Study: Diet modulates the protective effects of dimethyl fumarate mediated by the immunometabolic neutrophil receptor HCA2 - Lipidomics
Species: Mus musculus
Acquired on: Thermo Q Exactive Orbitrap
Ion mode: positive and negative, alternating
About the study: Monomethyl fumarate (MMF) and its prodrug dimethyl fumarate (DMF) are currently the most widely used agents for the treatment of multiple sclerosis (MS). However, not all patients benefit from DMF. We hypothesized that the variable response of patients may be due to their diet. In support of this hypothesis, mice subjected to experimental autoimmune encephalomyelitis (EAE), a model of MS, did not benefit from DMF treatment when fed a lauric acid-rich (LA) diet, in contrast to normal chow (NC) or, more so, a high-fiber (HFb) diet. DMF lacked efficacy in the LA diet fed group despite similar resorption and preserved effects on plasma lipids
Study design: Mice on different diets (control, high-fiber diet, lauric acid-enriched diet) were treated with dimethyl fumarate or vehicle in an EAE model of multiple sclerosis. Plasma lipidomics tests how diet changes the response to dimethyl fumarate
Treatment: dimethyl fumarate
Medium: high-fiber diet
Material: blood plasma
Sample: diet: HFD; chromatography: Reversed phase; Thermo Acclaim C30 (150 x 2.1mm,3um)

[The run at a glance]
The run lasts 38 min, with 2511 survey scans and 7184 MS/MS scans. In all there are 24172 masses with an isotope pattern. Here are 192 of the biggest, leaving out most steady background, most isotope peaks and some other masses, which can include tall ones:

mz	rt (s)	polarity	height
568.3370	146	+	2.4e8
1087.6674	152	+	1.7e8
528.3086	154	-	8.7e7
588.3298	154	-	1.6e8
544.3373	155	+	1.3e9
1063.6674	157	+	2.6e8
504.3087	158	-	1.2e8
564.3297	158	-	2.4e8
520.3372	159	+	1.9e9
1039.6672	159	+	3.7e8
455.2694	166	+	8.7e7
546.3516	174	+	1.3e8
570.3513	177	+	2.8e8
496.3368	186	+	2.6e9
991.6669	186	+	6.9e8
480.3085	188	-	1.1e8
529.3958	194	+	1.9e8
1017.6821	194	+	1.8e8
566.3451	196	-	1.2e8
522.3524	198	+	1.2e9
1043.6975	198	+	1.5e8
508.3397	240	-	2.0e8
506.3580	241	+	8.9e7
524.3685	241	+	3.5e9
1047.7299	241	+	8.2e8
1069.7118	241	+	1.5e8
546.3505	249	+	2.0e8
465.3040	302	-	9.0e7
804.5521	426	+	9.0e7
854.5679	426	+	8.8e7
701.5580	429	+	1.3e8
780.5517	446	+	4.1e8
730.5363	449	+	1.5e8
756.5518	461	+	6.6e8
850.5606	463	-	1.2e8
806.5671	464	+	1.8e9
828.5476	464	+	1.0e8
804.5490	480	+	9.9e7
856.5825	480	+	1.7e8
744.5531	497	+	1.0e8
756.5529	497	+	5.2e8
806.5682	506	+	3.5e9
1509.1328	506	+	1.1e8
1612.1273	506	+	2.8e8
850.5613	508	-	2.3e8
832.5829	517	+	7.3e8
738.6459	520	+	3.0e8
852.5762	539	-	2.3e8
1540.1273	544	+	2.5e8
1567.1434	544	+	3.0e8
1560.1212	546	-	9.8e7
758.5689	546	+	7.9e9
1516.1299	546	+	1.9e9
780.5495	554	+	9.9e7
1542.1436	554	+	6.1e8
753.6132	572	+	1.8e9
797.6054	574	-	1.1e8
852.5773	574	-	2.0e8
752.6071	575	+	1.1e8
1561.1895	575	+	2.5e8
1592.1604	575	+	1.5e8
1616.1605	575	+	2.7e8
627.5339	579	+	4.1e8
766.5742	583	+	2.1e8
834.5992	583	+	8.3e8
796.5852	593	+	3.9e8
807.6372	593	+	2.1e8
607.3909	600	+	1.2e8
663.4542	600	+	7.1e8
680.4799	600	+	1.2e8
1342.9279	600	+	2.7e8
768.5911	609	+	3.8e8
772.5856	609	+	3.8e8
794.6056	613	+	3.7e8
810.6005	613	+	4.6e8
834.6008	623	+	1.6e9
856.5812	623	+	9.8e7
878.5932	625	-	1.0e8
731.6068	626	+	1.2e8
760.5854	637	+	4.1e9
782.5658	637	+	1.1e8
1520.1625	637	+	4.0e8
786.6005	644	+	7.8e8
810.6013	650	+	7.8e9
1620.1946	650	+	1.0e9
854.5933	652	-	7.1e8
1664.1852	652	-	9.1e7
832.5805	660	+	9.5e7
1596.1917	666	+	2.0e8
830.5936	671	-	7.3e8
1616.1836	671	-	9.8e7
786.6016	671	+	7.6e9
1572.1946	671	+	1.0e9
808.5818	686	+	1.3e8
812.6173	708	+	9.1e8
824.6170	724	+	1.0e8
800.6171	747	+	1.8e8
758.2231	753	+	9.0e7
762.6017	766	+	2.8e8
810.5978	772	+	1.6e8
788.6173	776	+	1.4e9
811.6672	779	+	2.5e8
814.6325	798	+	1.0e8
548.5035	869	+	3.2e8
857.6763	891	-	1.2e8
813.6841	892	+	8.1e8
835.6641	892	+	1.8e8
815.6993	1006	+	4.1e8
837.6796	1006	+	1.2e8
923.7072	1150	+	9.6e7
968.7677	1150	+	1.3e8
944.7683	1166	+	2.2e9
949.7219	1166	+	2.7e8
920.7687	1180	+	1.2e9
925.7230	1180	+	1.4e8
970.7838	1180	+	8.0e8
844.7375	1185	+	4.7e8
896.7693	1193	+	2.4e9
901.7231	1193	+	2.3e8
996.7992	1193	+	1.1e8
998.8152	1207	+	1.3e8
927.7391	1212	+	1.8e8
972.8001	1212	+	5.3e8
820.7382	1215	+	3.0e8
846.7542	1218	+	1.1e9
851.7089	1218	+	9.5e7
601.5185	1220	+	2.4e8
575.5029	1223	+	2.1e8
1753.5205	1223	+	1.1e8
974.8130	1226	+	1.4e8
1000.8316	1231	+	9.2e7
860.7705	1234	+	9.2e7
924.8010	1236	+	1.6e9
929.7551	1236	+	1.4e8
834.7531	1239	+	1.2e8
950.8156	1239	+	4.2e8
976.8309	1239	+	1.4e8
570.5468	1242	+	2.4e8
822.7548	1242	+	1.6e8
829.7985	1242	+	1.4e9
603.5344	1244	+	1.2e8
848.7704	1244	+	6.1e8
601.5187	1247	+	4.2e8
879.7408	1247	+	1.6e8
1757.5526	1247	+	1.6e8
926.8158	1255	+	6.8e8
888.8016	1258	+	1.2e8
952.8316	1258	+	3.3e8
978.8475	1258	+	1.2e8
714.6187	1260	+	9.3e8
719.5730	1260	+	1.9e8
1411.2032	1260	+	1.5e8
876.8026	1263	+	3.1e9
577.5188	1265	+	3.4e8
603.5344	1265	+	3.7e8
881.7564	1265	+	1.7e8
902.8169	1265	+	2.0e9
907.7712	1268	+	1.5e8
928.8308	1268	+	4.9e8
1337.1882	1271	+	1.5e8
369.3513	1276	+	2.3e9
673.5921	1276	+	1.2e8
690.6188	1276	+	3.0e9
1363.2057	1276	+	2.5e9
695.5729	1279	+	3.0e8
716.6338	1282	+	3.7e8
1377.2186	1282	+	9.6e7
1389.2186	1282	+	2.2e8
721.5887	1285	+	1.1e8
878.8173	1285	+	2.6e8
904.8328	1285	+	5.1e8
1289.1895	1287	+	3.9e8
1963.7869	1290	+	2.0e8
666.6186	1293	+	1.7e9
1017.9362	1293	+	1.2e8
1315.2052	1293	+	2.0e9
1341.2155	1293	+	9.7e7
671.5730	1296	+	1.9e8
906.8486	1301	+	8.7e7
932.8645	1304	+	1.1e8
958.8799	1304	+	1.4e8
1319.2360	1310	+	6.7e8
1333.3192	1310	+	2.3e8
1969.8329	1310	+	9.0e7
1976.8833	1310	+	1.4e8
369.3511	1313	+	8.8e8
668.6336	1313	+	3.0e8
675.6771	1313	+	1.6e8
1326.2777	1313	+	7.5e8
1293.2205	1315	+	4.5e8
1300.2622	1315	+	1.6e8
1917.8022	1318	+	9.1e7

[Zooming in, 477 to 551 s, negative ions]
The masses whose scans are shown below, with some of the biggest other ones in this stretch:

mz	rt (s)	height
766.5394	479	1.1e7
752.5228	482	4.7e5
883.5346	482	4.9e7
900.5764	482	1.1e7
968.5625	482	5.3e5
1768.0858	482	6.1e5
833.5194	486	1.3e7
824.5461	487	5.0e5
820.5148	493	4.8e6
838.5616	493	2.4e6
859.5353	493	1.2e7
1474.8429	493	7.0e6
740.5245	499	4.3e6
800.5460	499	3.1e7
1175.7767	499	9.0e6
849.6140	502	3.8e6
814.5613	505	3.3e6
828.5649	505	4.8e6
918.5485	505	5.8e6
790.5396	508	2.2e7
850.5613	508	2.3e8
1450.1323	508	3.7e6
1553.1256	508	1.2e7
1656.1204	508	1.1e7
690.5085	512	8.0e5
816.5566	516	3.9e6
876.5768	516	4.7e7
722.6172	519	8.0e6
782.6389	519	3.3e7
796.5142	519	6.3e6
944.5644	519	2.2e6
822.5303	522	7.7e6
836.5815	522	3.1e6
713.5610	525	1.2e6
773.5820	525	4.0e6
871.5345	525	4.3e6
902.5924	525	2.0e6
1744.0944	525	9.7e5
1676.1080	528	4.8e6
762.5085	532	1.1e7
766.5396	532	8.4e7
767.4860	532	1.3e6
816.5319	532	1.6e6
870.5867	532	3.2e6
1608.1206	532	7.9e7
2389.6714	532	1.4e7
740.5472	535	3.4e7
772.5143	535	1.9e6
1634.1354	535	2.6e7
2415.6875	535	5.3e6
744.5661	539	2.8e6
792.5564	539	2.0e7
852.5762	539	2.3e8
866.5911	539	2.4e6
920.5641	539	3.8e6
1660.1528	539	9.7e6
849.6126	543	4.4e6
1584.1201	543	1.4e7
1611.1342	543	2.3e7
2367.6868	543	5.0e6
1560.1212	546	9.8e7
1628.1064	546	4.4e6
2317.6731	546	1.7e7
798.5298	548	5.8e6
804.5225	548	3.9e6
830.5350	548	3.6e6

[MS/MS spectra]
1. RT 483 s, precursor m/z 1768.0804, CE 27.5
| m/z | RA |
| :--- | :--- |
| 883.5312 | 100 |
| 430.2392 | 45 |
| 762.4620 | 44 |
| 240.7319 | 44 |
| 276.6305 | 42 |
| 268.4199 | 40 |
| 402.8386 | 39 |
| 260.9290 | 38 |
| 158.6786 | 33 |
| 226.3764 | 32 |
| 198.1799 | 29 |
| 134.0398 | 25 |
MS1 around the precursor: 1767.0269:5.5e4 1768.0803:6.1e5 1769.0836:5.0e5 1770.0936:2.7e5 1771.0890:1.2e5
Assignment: Tentative composition C94H161O26P2-. This ion alone may not settle the call. Some main peaks are unassigned, so the spectrum may be mixed.

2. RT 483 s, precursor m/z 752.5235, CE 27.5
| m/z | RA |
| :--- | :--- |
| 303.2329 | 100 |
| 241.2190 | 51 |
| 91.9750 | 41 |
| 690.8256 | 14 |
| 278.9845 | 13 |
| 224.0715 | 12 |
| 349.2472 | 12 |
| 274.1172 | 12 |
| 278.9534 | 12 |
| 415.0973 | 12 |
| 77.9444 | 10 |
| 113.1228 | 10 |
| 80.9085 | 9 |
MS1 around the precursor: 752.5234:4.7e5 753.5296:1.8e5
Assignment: Composition C42H75NO8P-; not identified further.
Annotated peaks:
m/z 241.2190 C15H29O2-
m/z 303.2329 C20H31O2-
Candidates for C42H76NO8P [M-H]-, with the chance of each:
CCC=CCC=CCC=CCC=CCCCCCCC(=O)OC(COC(=O)CCCCCCCCCCCCCC)COP(=O)(O)OCCN(C)C 0.06
CCCCCC=CCC=CCC=CCC=CCCCC(=O)OCC(COP(=O)(O)OCCN(C)C)OC(=O)CCCCCCCCCCCCCC 0.04
other 0.90

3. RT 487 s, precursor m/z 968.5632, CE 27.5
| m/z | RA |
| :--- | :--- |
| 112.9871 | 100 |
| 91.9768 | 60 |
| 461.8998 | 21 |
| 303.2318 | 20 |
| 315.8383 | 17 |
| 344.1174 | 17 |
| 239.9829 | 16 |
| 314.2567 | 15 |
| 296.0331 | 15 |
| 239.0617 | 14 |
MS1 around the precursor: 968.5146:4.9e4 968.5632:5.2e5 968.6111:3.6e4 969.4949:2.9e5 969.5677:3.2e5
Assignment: Tentative composition C52H84NNaO12P-. This ion alone may not settle the call.
Annotated peaks:
m/z 112.9871 C2H2NaO4-

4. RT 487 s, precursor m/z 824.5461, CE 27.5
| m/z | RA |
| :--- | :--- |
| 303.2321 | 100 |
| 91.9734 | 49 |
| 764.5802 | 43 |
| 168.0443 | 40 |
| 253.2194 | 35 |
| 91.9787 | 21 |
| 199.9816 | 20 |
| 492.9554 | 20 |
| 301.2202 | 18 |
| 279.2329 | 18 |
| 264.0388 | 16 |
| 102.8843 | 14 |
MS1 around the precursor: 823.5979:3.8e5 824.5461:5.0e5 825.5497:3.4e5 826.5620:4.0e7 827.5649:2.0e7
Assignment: Composition C45H79NO10P-; not identified further.
Annotated peaks:
m/z 168.0443 C4H11NO4P-
m/z 253.2194 C16H29O2-
m/z 279.2329 C18H31O2-
m/z 301.2202 C20H29O2-
m/z 303.2321 C20H31O2-

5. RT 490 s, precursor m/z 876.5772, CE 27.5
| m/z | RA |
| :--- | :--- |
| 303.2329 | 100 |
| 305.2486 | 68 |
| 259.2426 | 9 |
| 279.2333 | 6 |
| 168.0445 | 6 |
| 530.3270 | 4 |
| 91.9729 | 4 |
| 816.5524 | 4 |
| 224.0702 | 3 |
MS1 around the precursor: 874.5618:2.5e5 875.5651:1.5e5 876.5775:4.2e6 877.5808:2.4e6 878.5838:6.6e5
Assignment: Fragments are those of a phosphatidylcholine. Mass fits PC 20:3_20:4, C48H82NO8P, as [M+HCOO]-.
Annotated peaks:
m/z 168.0445 C4H11NO4P-
m/z 259.2426 C19H31-
m/z 279.2333 C18H31O2-
m/z 303.2329 C20H31O2-
m/z 305.2486 C20H33O2-
m/z 530.3270 C27H49NO7P-

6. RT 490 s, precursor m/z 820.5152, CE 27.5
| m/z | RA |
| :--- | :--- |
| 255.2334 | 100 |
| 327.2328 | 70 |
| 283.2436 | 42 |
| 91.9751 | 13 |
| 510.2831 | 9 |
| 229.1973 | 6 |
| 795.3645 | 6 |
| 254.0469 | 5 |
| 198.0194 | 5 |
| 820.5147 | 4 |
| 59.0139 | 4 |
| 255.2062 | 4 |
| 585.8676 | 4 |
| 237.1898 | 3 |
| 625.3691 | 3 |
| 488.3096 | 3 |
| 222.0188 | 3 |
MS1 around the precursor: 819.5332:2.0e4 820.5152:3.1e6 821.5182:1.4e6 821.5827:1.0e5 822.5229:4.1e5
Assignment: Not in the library, but it fragments like PE 38:6 offset by +58.0055 = +C2H2O2. Formula C45H76NO10P, [M-H]-. The formula is firmer than the structure.
Annotated peaks:
m/z 229.1973 C17H25-
m/z 254.0469 C14H8NO4-
m/z 255.2334 C16H31O2-
m/z 283.2436 C21H31-
m/z 510.2831 C23H45NO9P-
m/z 820.5147 precursor

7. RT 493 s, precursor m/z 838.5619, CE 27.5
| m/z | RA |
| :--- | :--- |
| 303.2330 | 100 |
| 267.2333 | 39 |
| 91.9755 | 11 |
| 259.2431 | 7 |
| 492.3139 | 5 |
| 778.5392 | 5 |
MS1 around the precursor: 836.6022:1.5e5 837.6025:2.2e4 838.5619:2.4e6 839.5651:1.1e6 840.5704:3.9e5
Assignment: phosphatidylcholine; PC 17:1_20:4; C45H80NO8P; [M+HCOO]-.
Annotated peaks:
m/z 259.2431 C19H31-
m/z 267.2333 C17H31O2-
m/z 303.2330 C20H31O2-
m/z 492.3139 C24H47NO7P-
m/z 778.5392 C44H77NO8P- loss of C2H4O2

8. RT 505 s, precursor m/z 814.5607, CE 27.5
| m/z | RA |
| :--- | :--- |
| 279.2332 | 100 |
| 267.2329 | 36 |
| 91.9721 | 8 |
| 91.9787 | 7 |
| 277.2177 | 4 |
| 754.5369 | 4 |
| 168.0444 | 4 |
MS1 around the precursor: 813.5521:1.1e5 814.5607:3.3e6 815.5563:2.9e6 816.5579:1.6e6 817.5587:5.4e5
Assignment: The fragments point to phosphatidylcholine: PC 17:1_18:2, C43H80NO8P, [M+HCOO]-.
Annotated peaks:
m/z 267.2329 C17H31O2-
m/z 277.2177 C18H29O2-
m/z 279.2332 C18H31O2-

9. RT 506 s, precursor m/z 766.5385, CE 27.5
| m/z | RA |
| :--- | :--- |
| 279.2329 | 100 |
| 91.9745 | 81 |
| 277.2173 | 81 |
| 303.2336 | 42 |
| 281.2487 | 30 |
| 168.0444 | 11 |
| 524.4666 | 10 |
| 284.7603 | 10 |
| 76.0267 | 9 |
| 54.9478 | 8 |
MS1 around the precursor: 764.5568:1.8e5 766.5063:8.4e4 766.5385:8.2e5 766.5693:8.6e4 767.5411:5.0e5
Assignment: Lipid PE 38:4 (C43H78NO8P, [M-H]-); chains and positions are not fixed.
Annotated peaks:
m/z 168.0444 C4H11NO4P-
m/z 277.2173 C18H29O2-
m/z 279.2329 C18H31O2-
m/z 281.2487 C18H33O2-
m/z 303.2336 C20H31O2-
m/z 524.4666 C32H62NO4-

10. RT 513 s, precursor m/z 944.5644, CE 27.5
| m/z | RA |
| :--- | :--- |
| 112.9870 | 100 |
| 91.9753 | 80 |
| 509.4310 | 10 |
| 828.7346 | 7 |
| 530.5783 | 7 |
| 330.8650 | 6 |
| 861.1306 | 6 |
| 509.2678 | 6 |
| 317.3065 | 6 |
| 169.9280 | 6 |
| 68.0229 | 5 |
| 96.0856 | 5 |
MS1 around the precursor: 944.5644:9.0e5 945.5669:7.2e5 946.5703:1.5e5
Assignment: This mass peaks at the same time as that of scan 5, and the two masses fit one molecule, C48H82NO8P, as [M+HCOO]- there and [M+HCOO+HCOONa]- here. That would make the ion C50H84NNaO12P-.
Annotated peaks:
m/z 112.9870 C2H2NaO4-
m/z 317.3065 C19H41O3-

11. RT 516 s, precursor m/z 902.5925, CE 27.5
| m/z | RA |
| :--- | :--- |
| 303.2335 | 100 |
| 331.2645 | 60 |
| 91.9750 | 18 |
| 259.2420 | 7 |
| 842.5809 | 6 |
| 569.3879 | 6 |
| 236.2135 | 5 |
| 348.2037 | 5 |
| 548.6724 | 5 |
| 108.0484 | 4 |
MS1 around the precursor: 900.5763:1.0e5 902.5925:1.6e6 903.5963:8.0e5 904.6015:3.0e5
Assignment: Fragments are those of a phosphatidylcholine. Mass fits PC 20:4_22:4, C50H84NO8P, as [M+HCOO]-.
Annotated peaks:
m/z 259.2420 C19H31-
m/z 303.2335 C20H31O2-
m/z 331.2645 C22H35O2-
m/z 348.2037 C16H30NO7-

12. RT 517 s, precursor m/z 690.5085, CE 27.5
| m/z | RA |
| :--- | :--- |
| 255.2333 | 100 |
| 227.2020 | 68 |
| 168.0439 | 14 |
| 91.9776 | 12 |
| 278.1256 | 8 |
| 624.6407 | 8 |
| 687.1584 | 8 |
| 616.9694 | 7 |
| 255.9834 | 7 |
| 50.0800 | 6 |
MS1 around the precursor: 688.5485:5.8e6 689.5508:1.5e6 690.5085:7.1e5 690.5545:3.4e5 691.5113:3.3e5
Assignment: Composition C37H73NO8P-; not identified further. Likely class: Glycerophospholipids.
Annotated peaks:
m/z 168.0439 C4H11NO4P-
m/z 227.2020 C14H27O2-
m/z 255.2333 C16H31O2-

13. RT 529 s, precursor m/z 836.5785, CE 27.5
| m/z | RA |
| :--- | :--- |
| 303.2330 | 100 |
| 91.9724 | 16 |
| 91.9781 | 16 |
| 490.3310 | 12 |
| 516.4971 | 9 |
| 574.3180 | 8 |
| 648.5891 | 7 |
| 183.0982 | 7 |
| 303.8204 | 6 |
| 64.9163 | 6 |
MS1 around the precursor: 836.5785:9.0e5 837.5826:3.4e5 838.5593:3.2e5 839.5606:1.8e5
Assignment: Ion C47H83NO9P-, likely [M+HCOO]- of C46H82NO7P; structure open.
Annotated peaks:
m/z 303.2330 C20H31O2-
m/z 490.3310 C25H49NO6P-
m/z 574.3180 C28H49NO9P-

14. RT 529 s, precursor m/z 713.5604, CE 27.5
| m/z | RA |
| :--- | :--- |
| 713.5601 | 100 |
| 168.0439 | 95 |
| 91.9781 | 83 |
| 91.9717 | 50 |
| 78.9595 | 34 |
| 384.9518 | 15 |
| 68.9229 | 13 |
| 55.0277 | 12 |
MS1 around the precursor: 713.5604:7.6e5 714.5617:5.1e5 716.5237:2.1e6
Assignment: Probably SM 35:2;O2, C40H79N2O6P, as [M-H]-.
Annotated peaks:
m/z 78.9595 O3P-
m/z 168.0439 C4H11NO4P-
m/z 713.5601 precursor

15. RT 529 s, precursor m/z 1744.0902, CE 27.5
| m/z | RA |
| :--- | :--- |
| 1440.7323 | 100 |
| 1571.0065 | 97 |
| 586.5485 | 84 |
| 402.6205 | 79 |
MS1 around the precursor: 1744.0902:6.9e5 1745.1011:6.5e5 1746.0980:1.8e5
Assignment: Tentative composition C92H161O26P2-. This ion alone may not settle the call. Some main peaks are unassigned, so the spectrum may be mixed.

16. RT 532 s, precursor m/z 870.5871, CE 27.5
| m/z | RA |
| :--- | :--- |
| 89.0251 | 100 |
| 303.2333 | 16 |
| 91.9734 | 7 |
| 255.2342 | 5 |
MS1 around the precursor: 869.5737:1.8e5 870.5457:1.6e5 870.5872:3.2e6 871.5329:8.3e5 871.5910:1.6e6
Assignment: Tentative composition C47H85NO11P-. This ion alone may not settle the call.
Annotated peaks:
m/z 89.0251 C3H5O3-
m/z 255.2342 C16H31O2-
m/z 303.2333 C20H31O2-

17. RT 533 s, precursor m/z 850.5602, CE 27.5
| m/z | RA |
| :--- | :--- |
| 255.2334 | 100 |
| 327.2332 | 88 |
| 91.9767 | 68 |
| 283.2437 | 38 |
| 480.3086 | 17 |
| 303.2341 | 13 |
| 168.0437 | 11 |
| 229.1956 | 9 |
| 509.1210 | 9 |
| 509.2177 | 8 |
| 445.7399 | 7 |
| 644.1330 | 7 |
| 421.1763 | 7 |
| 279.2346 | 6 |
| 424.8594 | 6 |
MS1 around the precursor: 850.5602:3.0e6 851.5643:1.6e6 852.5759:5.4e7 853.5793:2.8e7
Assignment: This mass peaks at the same time as that of scan 8, and the two masses fit one molecule, C43H80NO8P, as [M+HCOO]- there and [M-H+CH3COONa]- here. From this scan alone: Probably PC 38:6, C46H80NO8P, as [M+HCOO]-.
Annotated peaks:
m/z 168.0437 C4H11NO4P-
m/z 229.1956 C17H25-
m/z 255.2334 C16H31O2-
m/z 279.2346 C18H31O2-
m/z 283.2437 C21H31-
m/z 303.2341 C20H31O2-
m/z 480.3086 C23H47NO7P-

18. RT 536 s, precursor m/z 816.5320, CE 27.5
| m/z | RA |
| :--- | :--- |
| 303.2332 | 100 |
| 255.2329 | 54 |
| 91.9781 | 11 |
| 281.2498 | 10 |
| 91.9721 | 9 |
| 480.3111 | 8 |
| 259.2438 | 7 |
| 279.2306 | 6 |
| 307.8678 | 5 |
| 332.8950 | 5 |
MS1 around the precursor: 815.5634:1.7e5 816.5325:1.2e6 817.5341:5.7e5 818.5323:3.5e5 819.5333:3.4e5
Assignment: Probably PC 36:4, C44H80NO8P, as [M+Cl]-. This scan alone may not settle the call.
Annotated peaks:
m/z 255.2329 C16H31O2-
m/z 259.2438 C19H31-
m/z 281.2498 C18H33O2-
m/z 303.2332 C20H31O2-

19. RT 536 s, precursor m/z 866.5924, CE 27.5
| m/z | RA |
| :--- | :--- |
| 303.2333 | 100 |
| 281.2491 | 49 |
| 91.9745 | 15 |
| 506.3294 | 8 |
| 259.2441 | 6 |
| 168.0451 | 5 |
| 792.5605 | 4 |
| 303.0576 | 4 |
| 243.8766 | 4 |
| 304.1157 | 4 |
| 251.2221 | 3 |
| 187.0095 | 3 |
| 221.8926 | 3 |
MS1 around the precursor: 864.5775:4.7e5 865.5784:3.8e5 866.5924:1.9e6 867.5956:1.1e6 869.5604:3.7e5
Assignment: PC 18:1_20:4, C46H82NO8P, [M+CH3COO]-; phosphatidylcholine by its class-specific fragments. Chain lengths come from the fragments; sn-positions and double-bond positions are open.
Annotated peaks:
m/z 168.0451 C11H6NO-
m/z 259.2441 C19H31-
m/z 281.2491 C18H33O2-
m/z 303.2333 C20H31O2-
m/z 506.3294 C25H49NO7P-

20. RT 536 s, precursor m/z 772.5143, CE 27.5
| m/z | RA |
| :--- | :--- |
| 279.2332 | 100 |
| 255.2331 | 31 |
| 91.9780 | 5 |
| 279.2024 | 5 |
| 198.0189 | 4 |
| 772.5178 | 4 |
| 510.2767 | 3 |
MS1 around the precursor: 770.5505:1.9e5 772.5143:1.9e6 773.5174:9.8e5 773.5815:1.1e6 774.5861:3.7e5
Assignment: Ion C41H75NO10P-, likely [M-H]- of C41H76NO10P; structure open.
Annotated peaks:
m/z 255.2331 C16H31O2-
m/z 279.2332 C18H31O2-
m/z 772.5178 precursor
Candidates for C41H76NO10P [M-H]-, with the chance of each:
CCCCCC=CCC=CCCCCCCCC(=O)OC(COC(=O)CCCCCCCCCCCCCCC)COP(=O)(O)OCCNCC(=O)O 0.15
other 0.85

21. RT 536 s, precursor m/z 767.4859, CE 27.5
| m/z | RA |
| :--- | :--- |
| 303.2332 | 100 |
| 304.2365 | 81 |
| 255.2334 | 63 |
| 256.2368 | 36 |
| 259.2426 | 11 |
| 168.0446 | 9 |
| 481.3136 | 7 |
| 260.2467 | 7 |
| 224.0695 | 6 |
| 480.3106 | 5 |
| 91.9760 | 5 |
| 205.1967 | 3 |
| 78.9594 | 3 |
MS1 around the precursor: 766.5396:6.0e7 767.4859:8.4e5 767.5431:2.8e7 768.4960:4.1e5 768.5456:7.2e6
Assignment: Composition C42H72O10P-; not identified further.
Annotated peaks:
m/z 255.2334 C16H31O2-
m/z 259.2426 C19H31-
m/z 303.2332 C20H31O2-
m/z 481.3136 C27H46O5P-

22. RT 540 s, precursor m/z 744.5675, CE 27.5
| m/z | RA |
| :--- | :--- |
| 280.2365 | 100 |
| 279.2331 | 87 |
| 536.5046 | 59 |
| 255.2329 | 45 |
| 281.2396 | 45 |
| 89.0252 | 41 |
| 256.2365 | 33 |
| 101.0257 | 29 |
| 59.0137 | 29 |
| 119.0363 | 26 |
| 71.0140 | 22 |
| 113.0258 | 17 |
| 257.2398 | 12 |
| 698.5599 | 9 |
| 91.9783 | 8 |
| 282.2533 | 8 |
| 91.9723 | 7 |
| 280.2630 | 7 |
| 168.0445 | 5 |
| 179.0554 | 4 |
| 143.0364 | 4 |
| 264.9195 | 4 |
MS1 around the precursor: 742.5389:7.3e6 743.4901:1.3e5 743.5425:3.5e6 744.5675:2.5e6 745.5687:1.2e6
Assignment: Tentative composition C41H78NO10-.
Annotated peaks:
m/z 59.0137 C2H3O2-
m/z 71.0140 C3H3O2-
m/z 89.0252 C3H5O3-
m/z 101.0257 C4H5O3-
m/z 113.0258 C5H5O3-
m/z 119.0363 C4H7O4-
m/z 143.0364 C6H7O4-
m/z 179.0554 C6H11O6-
m/z 255.2329 C16H31O2-
m/z 279.2331 C18H31O2-
m/z 536.5046 C34H66NO3-
m/z 698.5599 C40H76NO8- loss of CH2O2

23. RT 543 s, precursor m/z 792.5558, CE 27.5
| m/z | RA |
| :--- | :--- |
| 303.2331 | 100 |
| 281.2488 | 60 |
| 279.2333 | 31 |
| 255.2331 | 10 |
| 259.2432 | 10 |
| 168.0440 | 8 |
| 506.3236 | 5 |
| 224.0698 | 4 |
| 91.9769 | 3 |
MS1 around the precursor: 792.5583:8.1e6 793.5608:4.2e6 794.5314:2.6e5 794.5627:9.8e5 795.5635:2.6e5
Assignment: Tentatively PE-NMe2(20:4(8Z,11Z,14Z,17Z)/18:1(11Z)), CCC=CCC=CCC=CCC=CCCCCCCC(=O)OCC(COP(=O)(O)OCCN(C)C)OC(=O)CCCCCCCCCC=CCCCCCC or a related isomer (C45H80NO8P, [M-H]-).
Annotated peaks:
m/z 168.0440 C4H11NO4P-
m/z 224.0698 C7H15NO5P-
m/z 255.2331 C16H31O2-
m/z 259.2432 C19H31-
m/z 279.2333 C18H31O2-
m/z 281.2488 C18H33O2-
m/z 303.2331 C20H31O2-
m/z 506.3236 C25H49NO7P-
Candidates for C45H80NO8P [M-H]-, with the chance of each:
PE-NMe2(20:4(8Z,11Z,14Z,17Z)/18:1(11Z)), CCC=CCC=CCC=CCC=CCCCCCCC(=O)OCC(COP(=O)(O)OCCN(C)C)OC(=O)CCCCCCCCCC=CCCCCCC 0.10
PE-NMe2(18:1(11Z)/20:4(8Z,11Z,14Z,17Z)), CCC=CCC=CCC=CCC=CCCCCCCC(=O)OC(COC(=O)CCCCCCCCCC=CCCCCCC)COP(=O)(O)OCCN(C)C 0.08
other 0.82

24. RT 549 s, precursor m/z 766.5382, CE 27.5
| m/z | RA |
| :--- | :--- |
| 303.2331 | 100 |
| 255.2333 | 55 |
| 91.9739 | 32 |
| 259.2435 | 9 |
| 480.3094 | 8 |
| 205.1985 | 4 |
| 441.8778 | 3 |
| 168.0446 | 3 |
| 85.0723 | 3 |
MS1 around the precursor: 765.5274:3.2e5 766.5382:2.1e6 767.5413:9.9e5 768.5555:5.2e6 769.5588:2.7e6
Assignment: Ion C43H77NO8P-, likely [M-H]- of C43H78NO8P; structure open. Likely class: Glycerophospholipids.
Annotated peaks:
m/z 255.2333 C16H31O2-
m/z 259.2435 C19H31-
m/z 303.2331 C20H31O2-
m/z 480.3094 C23H47NO7P-
Candidates for C43H78NO8P [M-H]-, with the chance of each:
CCCCCC=CCC=CCC=CCC=CCCCC(=O)OC(COC(=O)CCCCCCCCCCCCCCC)COP(=O)(O)OCCN(C)C 0.17
CCC=CCC=CCC=CCC=CCCCCCCC(=O)OCC(COP(=O)(O)OCCN(C)C)OC(=O)CCCCCCCCCCCCCCC 0.06
other 0.77

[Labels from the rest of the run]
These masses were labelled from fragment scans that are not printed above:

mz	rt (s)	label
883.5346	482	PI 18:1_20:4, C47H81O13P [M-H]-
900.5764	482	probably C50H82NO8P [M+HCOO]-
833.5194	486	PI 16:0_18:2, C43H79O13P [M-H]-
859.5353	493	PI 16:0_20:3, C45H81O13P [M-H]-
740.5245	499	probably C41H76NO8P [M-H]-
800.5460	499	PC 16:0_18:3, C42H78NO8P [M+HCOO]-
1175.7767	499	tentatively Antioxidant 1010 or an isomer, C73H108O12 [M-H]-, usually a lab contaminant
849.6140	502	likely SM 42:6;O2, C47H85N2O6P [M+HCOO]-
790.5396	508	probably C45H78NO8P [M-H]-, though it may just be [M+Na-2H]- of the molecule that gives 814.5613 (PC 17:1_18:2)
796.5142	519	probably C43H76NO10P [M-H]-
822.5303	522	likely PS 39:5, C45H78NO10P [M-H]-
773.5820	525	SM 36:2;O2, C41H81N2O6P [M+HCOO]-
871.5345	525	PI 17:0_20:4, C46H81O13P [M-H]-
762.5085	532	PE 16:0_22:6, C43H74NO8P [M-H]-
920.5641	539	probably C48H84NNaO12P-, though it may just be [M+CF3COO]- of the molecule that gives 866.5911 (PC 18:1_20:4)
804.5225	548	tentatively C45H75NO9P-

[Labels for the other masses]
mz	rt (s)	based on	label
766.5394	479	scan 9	PE 38:4, C43H78NO8P [M-H]-
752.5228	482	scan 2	C42H75NO8P-
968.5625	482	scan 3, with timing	probably [M+HCOO+HCOONa]- of the molecule that gives 900.5764 (C50H82NO8P)
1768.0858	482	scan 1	tentatively C94H161O26P2- (the spectrum may be mixed)
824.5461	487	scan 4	C45H79NO10P-
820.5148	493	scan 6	probably C45H76NO10P [M-H]-
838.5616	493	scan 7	PC 17:1_20:4, C45H80NO8P [M+HCOO]-
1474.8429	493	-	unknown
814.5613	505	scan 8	PC 17:1_18:2, C43H80NO8P [M+HCOO]-
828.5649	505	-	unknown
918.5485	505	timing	probably [M+HCOO+HCOONa]- of the molecule that gives 850.5613 (likely PC 38:6)
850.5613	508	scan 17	likely PC 38:6, C46H80NO8P [M+HCOO]-
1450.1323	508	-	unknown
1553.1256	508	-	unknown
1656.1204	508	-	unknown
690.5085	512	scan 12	C37H73NO8P-
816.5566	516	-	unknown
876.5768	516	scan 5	PC 20:3_20:4, C48H82NO8P [M+HCOO]-
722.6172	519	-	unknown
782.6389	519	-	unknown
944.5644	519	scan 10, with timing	probably [M+HCOO+HCOONa]- of the molecule that gives 876.5768 (PC 20:3_20:4)
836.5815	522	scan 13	probably C46H82NO7P [M+HCOO]-
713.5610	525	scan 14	likely SM 35:2;O2, C40H79N2O6P [M-H]-
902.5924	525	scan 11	PC 20:4_22:4, C50H84NO8P [M+HCOO]-
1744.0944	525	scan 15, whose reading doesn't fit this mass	unknown
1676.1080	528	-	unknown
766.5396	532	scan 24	probably C43H78NO8P [M-H]-
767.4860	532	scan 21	C42H72O10P-
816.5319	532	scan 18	likely PC 36:4, C44H80NO8P [M+Cl]-
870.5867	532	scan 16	tentatively C47H85NO11P-
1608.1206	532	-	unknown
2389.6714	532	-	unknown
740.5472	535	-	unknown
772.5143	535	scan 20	probably C41H76NO10P [M-H]-
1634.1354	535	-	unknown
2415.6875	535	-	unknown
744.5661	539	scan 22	tentatively C41H78NO10-
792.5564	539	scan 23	tentatively PE-NMe2(20:4(8Z,11Z,14Z,17Z)/18:1(11Z)) or an isomer, C45H80NO8P [M-H]-
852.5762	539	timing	probably [M+HCOO]- of the molecule that gives 866.5911 (PC 18:1_20:4)
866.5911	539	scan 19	PC 18:1_20:4, C46H82NO8P [M+CH3COO]-
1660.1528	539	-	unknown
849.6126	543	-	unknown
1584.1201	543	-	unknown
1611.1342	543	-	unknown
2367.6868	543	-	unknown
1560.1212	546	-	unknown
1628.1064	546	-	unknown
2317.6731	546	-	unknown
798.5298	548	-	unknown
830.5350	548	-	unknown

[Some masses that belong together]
- At 482 s, 2 masses probably come from one molecule, C50H82NO8P: 900.5764 [M+HCOO]- and 968.5625 [M+HCOO+HCOONa]-.
- At 508 s, 2 masses probably come from one molecule, likely PC 38:6 (C46H80NO8P): 850.5613 [M+HCOO]- and 918.5485 [M+HCOO+HCOONa]-.
- At 516 s, 2 masses probably come from one molecule, PC 20:3_20:4 (C48H82NO8P): 876.5768 [M+HCOO]- and 944.5644 [M+HCOO+HCOONa]-.
- At 539 s, 2 masses probably come from one molecule, PC 18:1_20:4 (C46H82NO8P): 866.5911 [M+CH3COO]- and 852.5762 [M+HCOO]-.